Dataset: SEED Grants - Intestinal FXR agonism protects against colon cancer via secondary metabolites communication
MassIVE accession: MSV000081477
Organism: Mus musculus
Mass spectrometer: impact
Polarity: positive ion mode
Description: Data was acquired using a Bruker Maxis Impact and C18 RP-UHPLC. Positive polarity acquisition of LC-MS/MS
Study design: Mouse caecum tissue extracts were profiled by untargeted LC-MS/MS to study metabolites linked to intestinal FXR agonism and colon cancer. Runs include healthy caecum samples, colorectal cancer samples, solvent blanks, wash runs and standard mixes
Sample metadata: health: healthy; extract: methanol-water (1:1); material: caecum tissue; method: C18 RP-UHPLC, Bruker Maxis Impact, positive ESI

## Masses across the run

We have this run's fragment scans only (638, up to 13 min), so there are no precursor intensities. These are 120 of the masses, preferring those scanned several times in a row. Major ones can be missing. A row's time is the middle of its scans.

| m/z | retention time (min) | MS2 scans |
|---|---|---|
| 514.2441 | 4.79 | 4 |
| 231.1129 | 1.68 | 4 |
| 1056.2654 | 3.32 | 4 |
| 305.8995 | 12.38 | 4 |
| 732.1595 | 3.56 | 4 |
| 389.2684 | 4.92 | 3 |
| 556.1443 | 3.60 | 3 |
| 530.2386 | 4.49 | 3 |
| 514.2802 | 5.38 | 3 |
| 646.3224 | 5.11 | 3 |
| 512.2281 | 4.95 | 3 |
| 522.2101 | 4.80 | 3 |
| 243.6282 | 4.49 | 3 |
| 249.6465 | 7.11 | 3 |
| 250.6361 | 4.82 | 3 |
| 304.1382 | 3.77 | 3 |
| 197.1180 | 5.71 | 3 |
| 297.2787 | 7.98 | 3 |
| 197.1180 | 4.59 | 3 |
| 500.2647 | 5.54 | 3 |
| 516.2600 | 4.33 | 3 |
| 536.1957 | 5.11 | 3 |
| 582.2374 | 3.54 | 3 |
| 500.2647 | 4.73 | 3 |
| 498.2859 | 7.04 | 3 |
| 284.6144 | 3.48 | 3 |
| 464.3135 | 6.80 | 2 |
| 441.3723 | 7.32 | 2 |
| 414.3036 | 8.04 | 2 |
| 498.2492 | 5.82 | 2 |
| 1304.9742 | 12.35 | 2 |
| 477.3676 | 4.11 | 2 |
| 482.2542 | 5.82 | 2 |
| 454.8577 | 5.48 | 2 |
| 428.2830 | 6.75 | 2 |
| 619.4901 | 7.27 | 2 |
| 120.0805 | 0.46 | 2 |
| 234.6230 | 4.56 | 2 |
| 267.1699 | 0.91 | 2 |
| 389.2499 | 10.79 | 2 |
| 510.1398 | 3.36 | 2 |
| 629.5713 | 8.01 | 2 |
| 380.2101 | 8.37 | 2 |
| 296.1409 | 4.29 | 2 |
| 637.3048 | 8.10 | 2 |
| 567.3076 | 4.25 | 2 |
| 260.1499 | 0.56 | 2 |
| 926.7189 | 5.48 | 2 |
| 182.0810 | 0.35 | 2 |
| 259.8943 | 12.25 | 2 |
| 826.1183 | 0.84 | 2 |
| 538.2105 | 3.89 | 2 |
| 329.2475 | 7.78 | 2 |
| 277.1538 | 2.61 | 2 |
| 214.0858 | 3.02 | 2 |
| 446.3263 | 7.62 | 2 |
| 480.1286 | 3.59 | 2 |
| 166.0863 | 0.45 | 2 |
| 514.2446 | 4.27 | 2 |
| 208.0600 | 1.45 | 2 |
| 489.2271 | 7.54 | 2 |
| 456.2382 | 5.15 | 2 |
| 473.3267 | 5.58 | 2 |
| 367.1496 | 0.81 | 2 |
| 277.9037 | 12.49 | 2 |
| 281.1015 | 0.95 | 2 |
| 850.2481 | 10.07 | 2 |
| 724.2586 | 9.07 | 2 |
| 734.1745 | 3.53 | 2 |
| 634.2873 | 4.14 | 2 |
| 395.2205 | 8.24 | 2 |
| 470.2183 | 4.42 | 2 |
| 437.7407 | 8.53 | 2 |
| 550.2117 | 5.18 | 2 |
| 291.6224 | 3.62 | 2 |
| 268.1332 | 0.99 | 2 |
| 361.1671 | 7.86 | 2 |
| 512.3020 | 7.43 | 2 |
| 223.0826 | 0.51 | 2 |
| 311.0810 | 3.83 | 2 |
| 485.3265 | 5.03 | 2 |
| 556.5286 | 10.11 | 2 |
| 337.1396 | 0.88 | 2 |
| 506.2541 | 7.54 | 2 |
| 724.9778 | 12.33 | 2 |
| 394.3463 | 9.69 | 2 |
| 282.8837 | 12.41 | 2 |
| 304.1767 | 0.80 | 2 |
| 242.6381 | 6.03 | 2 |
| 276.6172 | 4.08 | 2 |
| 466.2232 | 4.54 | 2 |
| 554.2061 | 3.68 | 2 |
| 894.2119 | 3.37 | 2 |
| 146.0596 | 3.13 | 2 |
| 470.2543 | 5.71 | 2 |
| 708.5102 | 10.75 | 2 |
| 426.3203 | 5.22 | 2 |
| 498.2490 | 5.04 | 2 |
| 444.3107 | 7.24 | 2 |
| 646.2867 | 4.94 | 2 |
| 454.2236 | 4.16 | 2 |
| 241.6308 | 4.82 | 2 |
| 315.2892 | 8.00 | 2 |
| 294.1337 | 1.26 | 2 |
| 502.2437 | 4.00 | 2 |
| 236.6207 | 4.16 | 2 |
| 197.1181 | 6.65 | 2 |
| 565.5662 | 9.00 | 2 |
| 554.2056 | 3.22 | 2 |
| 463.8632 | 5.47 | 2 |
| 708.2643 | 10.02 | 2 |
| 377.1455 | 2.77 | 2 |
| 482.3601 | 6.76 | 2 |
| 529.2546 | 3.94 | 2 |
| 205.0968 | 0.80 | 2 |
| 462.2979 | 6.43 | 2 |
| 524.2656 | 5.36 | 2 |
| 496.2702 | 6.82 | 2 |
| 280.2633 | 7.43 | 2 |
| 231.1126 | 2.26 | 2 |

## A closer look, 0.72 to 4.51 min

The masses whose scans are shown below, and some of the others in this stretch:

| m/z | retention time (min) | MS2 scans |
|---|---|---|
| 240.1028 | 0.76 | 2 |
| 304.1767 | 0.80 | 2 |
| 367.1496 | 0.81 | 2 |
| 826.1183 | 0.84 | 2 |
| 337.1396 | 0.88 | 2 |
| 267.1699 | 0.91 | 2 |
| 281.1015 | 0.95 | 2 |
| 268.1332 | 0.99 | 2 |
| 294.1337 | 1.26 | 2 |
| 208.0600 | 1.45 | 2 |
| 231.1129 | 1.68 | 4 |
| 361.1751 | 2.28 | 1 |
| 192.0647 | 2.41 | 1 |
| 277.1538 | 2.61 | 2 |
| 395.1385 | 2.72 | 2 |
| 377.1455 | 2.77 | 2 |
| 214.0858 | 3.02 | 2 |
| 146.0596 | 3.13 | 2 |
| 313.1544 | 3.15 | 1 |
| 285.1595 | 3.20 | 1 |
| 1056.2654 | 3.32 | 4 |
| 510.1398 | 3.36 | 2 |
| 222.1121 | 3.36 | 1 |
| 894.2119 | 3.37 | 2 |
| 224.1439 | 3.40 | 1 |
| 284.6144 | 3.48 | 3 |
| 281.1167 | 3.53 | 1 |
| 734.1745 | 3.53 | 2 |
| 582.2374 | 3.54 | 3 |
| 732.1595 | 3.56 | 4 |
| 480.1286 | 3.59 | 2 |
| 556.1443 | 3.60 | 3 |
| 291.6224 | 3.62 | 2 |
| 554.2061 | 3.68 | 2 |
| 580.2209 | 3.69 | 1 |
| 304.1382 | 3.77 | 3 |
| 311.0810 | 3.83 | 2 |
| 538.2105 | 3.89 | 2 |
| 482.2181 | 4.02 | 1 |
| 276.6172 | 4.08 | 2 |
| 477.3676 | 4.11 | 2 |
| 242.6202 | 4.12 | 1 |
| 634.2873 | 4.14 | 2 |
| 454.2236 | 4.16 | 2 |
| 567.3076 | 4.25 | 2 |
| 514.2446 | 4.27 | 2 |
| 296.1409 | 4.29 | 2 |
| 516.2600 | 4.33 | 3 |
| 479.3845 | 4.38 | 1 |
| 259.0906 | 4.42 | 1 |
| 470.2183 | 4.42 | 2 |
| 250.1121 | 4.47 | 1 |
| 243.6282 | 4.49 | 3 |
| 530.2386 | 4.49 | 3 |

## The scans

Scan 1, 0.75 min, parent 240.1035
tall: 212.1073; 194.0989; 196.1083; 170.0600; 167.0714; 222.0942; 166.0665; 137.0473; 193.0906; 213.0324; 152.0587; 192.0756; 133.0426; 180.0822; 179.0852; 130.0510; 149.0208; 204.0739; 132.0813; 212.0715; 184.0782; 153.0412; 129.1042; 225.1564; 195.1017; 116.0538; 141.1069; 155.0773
Losses from the precursor: C2H4 to 212.0715, CH2O2 to 194.0989, C2H4O2 to 180.0822. Formula: undetermined. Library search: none.

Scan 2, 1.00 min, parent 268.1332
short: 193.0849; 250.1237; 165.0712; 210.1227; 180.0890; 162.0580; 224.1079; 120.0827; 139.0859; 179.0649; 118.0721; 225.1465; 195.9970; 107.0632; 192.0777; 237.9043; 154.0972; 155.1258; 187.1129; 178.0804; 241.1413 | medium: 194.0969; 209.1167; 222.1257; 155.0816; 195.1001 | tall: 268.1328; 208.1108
Best ion formula, uncertain: C17H18NO2+.

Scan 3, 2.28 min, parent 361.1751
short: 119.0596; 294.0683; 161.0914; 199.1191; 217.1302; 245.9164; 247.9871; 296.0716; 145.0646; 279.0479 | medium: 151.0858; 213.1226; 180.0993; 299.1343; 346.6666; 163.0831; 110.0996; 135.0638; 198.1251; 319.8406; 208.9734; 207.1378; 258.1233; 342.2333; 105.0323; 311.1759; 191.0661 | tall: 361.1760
Low-mass fragments fit 161.0914 C6H13N2O3+, 119.0596 C7H7N2+. Ranked ion formulas (unconfirmed): C19H25N2O5+ 0.33. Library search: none.

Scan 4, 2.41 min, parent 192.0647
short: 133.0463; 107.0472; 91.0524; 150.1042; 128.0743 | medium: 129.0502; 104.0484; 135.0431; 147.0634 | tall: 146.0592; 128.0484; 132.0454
Level 2: (2-oxo-2,3-dihydro-1H-indol-3-yl)acetic acid | C10H9NO3 | [M+H]+ | O=C(O)CC1C(O)=Nc2ccccc21. (Indoles and derivatives).
Peak assignments:
  m/z 104.0484 C7H6N+ (C3H4O3 lost)
  m/z 128.0484 C9H6N+ (CH2O2 + H2O lost)
  m/z 146.0592 C9H8NO+ (CH2O2 lost)

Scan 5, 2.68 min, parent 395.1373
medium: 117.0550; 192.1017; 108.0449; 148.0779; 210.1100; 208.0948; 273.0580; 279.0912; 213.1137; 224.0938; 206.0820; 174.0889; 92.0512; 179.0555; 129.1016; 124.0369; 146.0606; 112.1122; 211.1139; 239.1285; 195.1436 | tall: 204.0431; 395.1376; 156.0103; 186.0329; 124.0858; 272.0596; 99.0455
Likely formula C17H22N4O5S ([M+H]+, ion C17H23N4O5S+). Estimated probability 0.91. Class: Benzene and substituted derivatives.
Ranked candidates for C17H22N4O5S [M+H]+:
  17% Cc1cc(C)nc(NS(=O)(=O)c2ccc(NC3CC(O)C(CO)O3)cc2)n1 (in silico)
  83% other
Peak assignments:
  m/z 108.0449 C6H6NO+
  m/z 112.1122 C7H14N+
  m/z 117.0550 C5H9O3+
  m/z 124.0858 C6H10N3+
  m/z 129.1016 C6H13N2O+
  m/z 146.0606 C9H8NO+
  m/z 156.0103 C6H6NO2S+
  m/z 179.0555 C7H7N4O2+
  m/z 192.1017 C11H14NO2+
  m/z 208.0948 C9H12N4O2+•
  m/z 210.1100 C9H14N4O2+•
  m/z 211.1139 C12H19OS+ (C5H4N4O4 lost)
  m/z 213.1137 C12H13N4+ (C5H10O5S lost)
  m/z 239.1285 C14H15N4+ (C3H8O5S lost)
  m/z 273.0580 C15H13O3S+ (C2H10N4O2 lost)
  m/z 279.0912 C12H15N4O2S+ (C5H8O3 lost)
  m/z 395.1376 precursor

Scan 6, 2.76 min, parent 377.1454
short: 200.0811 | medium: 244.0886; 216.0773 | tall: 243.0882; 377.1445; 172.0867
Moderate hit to Riboflavin, Cc1cc2nc3c(=O)[nH]c(=O)nc-3n(CC(O)C(O)C(O)CO)c2cc1C; C17H20N4O6 as [M+H]+. The formula is firmer than the structure. (Organoheterocyclic compounds > Pteridines and derivatives).
Peak assignments:
  m/z 172.0867 C10H10N3+
  m/z 200.0811 C11H10N3O+ (C6H11NO5 lost)
  m/z 243.0882 C12H11N4O2+ (C5H10O4 lost)
  m/z 377.1445 precursor

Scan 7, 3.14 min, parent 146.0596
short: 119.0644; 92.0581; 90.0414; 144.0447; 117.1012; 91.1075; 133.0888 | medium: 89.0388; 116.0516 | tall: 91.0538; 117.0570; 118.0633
Ion formula C9H8NO+; adduct and structure open. Estimated probability 1.00.
Peak assignments:
  m/z 89.0388 C7H5+ (C2H3NO lost)
  m/z 91.0538 C7H7+ (C2HNO lost)
  m/z 117.0570 C8H7N+•

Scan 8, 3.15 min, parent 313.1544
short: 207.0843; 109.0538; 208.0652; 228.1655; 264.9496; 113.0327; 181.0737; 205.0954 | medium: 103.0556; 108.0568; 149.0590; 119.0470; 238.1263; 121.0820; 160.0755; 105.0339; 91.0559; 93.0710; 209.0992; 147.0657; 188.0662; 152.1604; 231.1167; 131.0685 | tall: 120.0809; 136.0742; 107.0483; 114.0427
Likely formula C18H20N2O3 ([M+H]+, ion C18H21N2O3+). Estimated probability 0.90. Class: Carboxylic acids and derivatives.
Ranked candidates for C18H20N2O3 [M+H]+:
  38% Phe-Phe, NC(Cc1ccccc1)C(=O)NC(Cc1ccccc1)C(=O)O
  62% other
Peak assignments:
  m/z 105.0339 C7H5O+
  m/z 107.0483 C7H7O+
  m/z 108.0568 C7H8O+•
  m/z 120.0809 C8H10N+ (C10H11NO3 lost)
  m/z 149.0590 C9H9O2+ (C9H12N2O lost)
  m/z 160.0755 C10H10NO+ (C8H11NO2 lost)

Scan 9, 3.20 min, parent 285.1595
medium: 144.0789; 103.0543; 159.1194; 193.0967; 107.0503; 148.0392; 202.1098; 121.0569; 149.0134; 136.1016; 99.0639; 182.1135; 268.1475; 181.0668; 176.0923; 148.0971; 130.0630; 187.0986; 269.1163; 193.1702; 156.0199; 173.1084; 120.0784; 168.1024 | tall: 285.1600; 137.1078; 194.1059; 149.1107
[M+H]+ of C17H20N2O2; best candidate, uncertain: tropicamide, CCN(Cc1ccncc1)C(=O)C(CO)c1ccccc1.

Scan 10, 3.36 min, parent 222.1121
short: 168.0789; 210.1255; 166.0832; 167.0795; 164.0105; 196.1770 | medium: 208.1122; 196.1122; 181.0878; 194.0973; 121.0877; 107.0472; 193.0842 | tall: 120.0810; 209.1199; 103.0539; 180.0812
Likely formula C12H15NO3 ([M+H]+, ion C12H16NO3+). Estimated probability 0.92. Class: Carboxylic acids and derivatives.
Ranked candidates for C12H15NO3 [M+H]+:
  16% 3-phenyl-2-(propanoylamino)propanoic acid, CCC(=O)NC(Cc1ccccc1)C(=O)O
  84% other
Peak assignments:
  m/z 103.0539 C8H7+ (C4H9NO3 lost)
  m/z 120.0810 C8H10N+ (C4H6O3 lost)

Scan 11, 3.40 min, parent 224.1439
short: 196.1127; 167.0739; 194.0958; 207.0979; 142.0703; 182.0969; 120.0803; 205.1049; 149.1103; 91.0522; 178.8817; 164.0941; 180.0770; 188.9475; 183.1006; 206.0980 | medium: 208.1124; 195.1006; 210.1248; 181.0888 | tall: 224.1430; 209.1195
Best ion formula, uncertain: C16H18N+. The call may need more than this one scan. Estimated probability 0.82.
Peak assignments:
  m/z 120.0803 C8H10N+ (C8H8 lost)
  m/z 181.0888 C13H11N+•
  m/z 182.0969 C13H12N+ (C3H6 lost)
  m/z 194.0958 C14H12N+ (C2H6 lost)
  m/z 196.1127 C14H14N+ (C2H4 lost)
  m/z 208.1124 C15H14N+ (CH4 lost)
  m/z 209.1195 C15H15N+•
  m/z 224.1430 precursor

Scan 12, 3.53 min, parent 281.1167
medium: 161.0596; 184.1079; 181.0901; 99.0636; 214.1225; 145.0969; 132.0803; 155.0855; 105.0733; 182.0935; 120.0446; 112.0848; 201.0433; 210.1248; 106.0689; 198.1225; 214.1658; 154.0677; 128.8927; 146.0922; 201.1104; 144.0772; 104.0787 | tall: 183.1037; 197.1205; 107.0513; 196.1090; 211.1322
Low-mass fragments fit 155.0855 C12H11+, 145.0969 C6H13N2O2+, 132.0803 C9H10N+. Formula: undetermined. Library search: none.

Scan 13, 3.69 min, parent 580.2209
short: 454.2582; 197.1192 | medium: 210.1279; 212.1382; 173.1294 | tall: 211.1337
Formula: undetermined. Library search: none.

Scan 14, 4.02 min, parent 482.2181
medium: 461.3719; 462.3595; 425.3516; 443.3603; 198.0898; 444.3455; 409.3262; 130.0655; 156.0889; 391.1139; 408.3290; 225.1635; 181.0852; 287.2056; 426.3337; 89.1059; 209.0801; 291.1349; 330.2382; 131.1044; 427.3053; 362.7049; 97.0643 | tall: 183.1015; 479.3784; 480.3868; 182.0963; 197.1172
Low-mass fragments fit 130.0655 C9H8N+, 97.0643 C6H9O+. Formula: undetermined. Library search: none.

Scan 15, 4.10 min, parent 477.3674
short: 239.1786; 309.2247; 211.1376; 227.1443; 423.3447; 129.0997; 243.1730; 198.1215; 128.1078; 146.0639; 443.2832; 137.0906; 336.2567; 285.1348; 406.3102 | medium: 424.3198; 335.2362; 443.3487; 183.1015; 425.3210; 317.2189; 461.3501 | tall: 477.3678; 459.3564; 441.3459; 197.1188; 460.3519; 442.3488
Best ion formula, uncertain: C28H49N2O4+. Estimated probability 0.54.
Peak assignments:
  m/z 128.1078 C7H14NO+
  m/z 183.1015 C10H15O3+
  m/z 197.1188 C14H15N+•
  m/z 239.1786 C18H23+
  m/z 406.3102 C28H40NO+
  m/z 423.3447 C26H47O4+ (C2H2N2 lost)
  m/z 424.3198 C28H42NO2+ (2 H2O + NH3 lost)
  m/z 441.3459 C28H45N2O2+ (2 H2O lost)
  m/z 459.3564 C28H47N2O3+ (H2O lost)
  m/z 477.3678 precursor

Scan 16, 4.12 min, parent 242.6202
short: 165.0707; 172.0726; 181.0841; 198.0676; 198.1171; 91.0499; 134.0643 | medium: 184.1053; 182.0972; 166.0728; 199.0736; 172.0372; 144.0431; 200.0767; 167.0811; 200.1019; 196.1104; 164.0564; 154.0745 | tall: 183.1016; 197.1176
Formula: undetermined. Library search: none.

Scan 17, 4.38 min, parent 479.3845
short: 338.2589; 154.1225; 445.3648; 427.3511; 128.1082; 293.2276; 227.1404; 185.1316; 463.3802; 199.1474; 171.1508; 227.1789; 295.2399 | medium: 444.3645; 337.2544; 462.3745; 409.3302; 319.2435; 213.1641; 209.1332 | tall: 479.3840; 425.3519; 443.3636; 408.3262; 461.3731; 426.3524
Formula C28H50N2O4, ion [M+H]+. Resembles Putrescine-CA (CC(CCC(=O)NCCCCN)C1CCC2C3C(O)CC4CC(O)CCC4(C)C3CC(O)C12C) but not peak for peak; possibly an isomer.
Peak assignments:
  m/z 154.1225 C9H16NO+
  m/z 185.1316 C14H17+
  m/z 199.1474 C15H19+
  m/z 213.1641 C16H21+
  m/z 227.1789 C17H23+
  m/z 408.3262 C28H42NO+
  m/z 425.3519 C28H45N2O+ (3 H2O lost)
  m/z 443.3636 C28H47N2O2+ (2 H2O lost)
  m/z 461.3731 C28H49N2O3+ (H2O lost)
  m/z 479.3840 precursor

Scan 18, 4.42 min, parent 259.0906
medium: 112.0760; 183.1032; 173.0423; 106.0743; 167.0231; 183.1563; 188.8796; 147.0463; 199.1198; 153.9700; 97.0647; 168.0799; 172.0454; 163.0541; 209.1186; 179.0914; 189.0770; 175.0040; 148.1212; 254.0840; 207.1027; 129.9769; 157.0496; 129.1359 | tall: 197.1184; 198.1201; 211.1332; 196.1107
Low-mass fragments fit 157.0496 C7H9O4+, 97.0647 C6H9O+. Formula: undetermined. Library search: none.

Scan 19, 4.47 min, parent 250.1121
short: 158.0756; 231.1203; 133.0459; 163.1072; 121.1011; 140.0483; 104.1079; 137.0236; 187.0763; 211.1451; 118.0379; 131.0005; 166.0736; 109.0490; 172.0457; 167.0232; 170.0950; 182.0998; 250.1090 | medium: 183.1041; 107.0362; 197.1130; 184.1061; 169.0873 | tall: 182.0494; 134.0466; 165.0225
Likely formula C11H15N5S ([M+H]+, ion C11H16N5S+). Estimated probability 0.93.
Ranked candidates for C11H15N5S [M+H]+:
  16% N-(3-methylbut-2-enyl)-2-methylsulfanyl-7H-purin-6-amine, CSc1nc(NCC=C(C)C)c2[nH]cnc2n1
  84% other
Peak assignments:
  m/z 134.0466 C5H4N5+ (C6H12S lost)
  m/z 165.0225 C6H5N4S+ (C5H11N lost)
  m/z 182.0494 C6H8N5S+ (C5H8 lost)
  m/z 250.1090 precursor

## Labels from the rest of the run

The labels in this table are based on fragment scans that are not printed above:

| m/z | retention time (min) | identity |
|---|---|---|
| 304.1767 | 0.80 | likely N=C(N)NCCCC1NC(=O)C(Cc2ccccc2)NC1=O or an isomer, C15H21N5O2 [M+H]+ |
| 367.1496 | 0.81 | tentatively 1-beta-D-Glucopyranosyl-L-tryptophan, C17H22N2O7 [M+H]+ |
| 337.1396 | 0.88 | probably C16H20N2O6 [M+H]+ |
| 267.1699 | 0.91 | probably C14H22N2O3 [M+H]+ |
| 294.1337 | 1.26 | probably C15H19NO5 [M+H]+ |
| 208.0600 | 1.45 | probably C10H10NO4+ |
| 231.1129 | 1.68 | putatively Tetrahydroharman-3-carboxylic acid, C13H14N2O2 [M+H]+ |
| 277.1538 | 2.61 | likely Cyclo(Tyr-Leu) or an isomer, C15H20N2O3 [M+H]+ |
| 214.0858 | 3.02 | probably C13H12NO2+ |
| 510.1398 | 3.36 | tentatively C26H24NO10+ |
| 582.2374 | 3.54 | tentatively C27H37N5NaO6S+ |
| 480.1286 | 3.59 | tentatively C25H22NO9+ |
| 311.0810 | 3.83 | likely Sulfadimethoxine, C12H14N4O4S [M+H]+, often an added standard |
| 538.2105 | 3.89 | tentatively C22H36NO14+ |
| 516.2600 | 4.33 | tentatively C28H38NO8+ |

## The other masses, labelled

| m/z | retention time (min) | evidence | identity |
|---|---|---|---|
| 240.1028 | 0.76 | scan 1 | unknown |
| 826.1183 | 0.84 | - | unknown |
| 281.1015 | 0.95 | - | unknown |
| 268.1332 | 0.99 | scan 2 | tentatively C17H18NO2+ |
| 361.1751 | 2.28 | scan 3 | unknown |
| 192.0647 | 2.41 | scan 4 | putatively (2-oxo-2,3-dihydro-1H-indol-3-yl)acetic acid, C10H9NO3 [M+H]+ |
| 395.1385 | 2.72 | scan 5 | probably C17H22N4O5S [M+H]+ |
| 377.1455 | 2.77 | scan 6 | tentatively Riboflavin or an isomer, C17H20N4O6 [M+H]+ |
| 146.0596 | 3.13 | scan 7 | C9H8NO+ |
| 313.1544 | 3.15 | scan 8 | probably C18H20N2O3 [M+H]+ |
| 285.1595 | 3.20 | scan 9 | tentatively tropicamide, C17H20N2O2 [M+H]+ |
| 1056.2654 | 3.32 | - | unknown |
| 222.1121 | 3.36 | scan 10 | probably C12H15NO3 [M+H]+ |
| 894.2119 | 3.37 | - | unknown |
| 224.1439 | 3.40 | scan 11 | tentatively C16H18N+ |
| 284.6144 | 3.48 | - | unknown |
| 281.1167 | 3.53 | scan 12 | unknown |
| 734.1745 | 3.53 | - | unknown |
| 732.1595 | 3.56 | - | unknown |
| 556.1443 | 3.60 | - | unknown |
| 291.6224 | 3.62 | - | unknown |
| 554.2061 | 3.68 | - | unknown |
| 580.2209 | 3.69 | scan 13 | unknown |
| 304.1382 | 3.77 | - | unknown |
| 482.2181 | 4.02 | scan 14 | unknown |
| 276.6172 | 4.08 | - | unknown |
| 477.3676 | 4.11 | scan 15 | tentatively C28H49N2O4+ |
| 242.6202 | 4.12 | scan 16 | unknown |
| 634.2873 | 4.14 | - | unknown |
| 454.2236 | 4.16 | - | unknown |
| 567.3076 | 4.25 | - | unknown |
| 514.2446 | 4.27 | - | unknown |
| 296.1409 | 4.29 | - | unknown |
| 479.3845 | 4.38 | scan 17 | tentatively Putrescine-CA or an isomer, C28H50N2O4 [M+H]+ |
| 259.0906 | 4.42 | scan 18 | unknown |
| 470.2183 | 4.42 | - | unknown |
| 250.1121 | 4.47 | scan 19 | probably C11H15N5S [M+H]+ |
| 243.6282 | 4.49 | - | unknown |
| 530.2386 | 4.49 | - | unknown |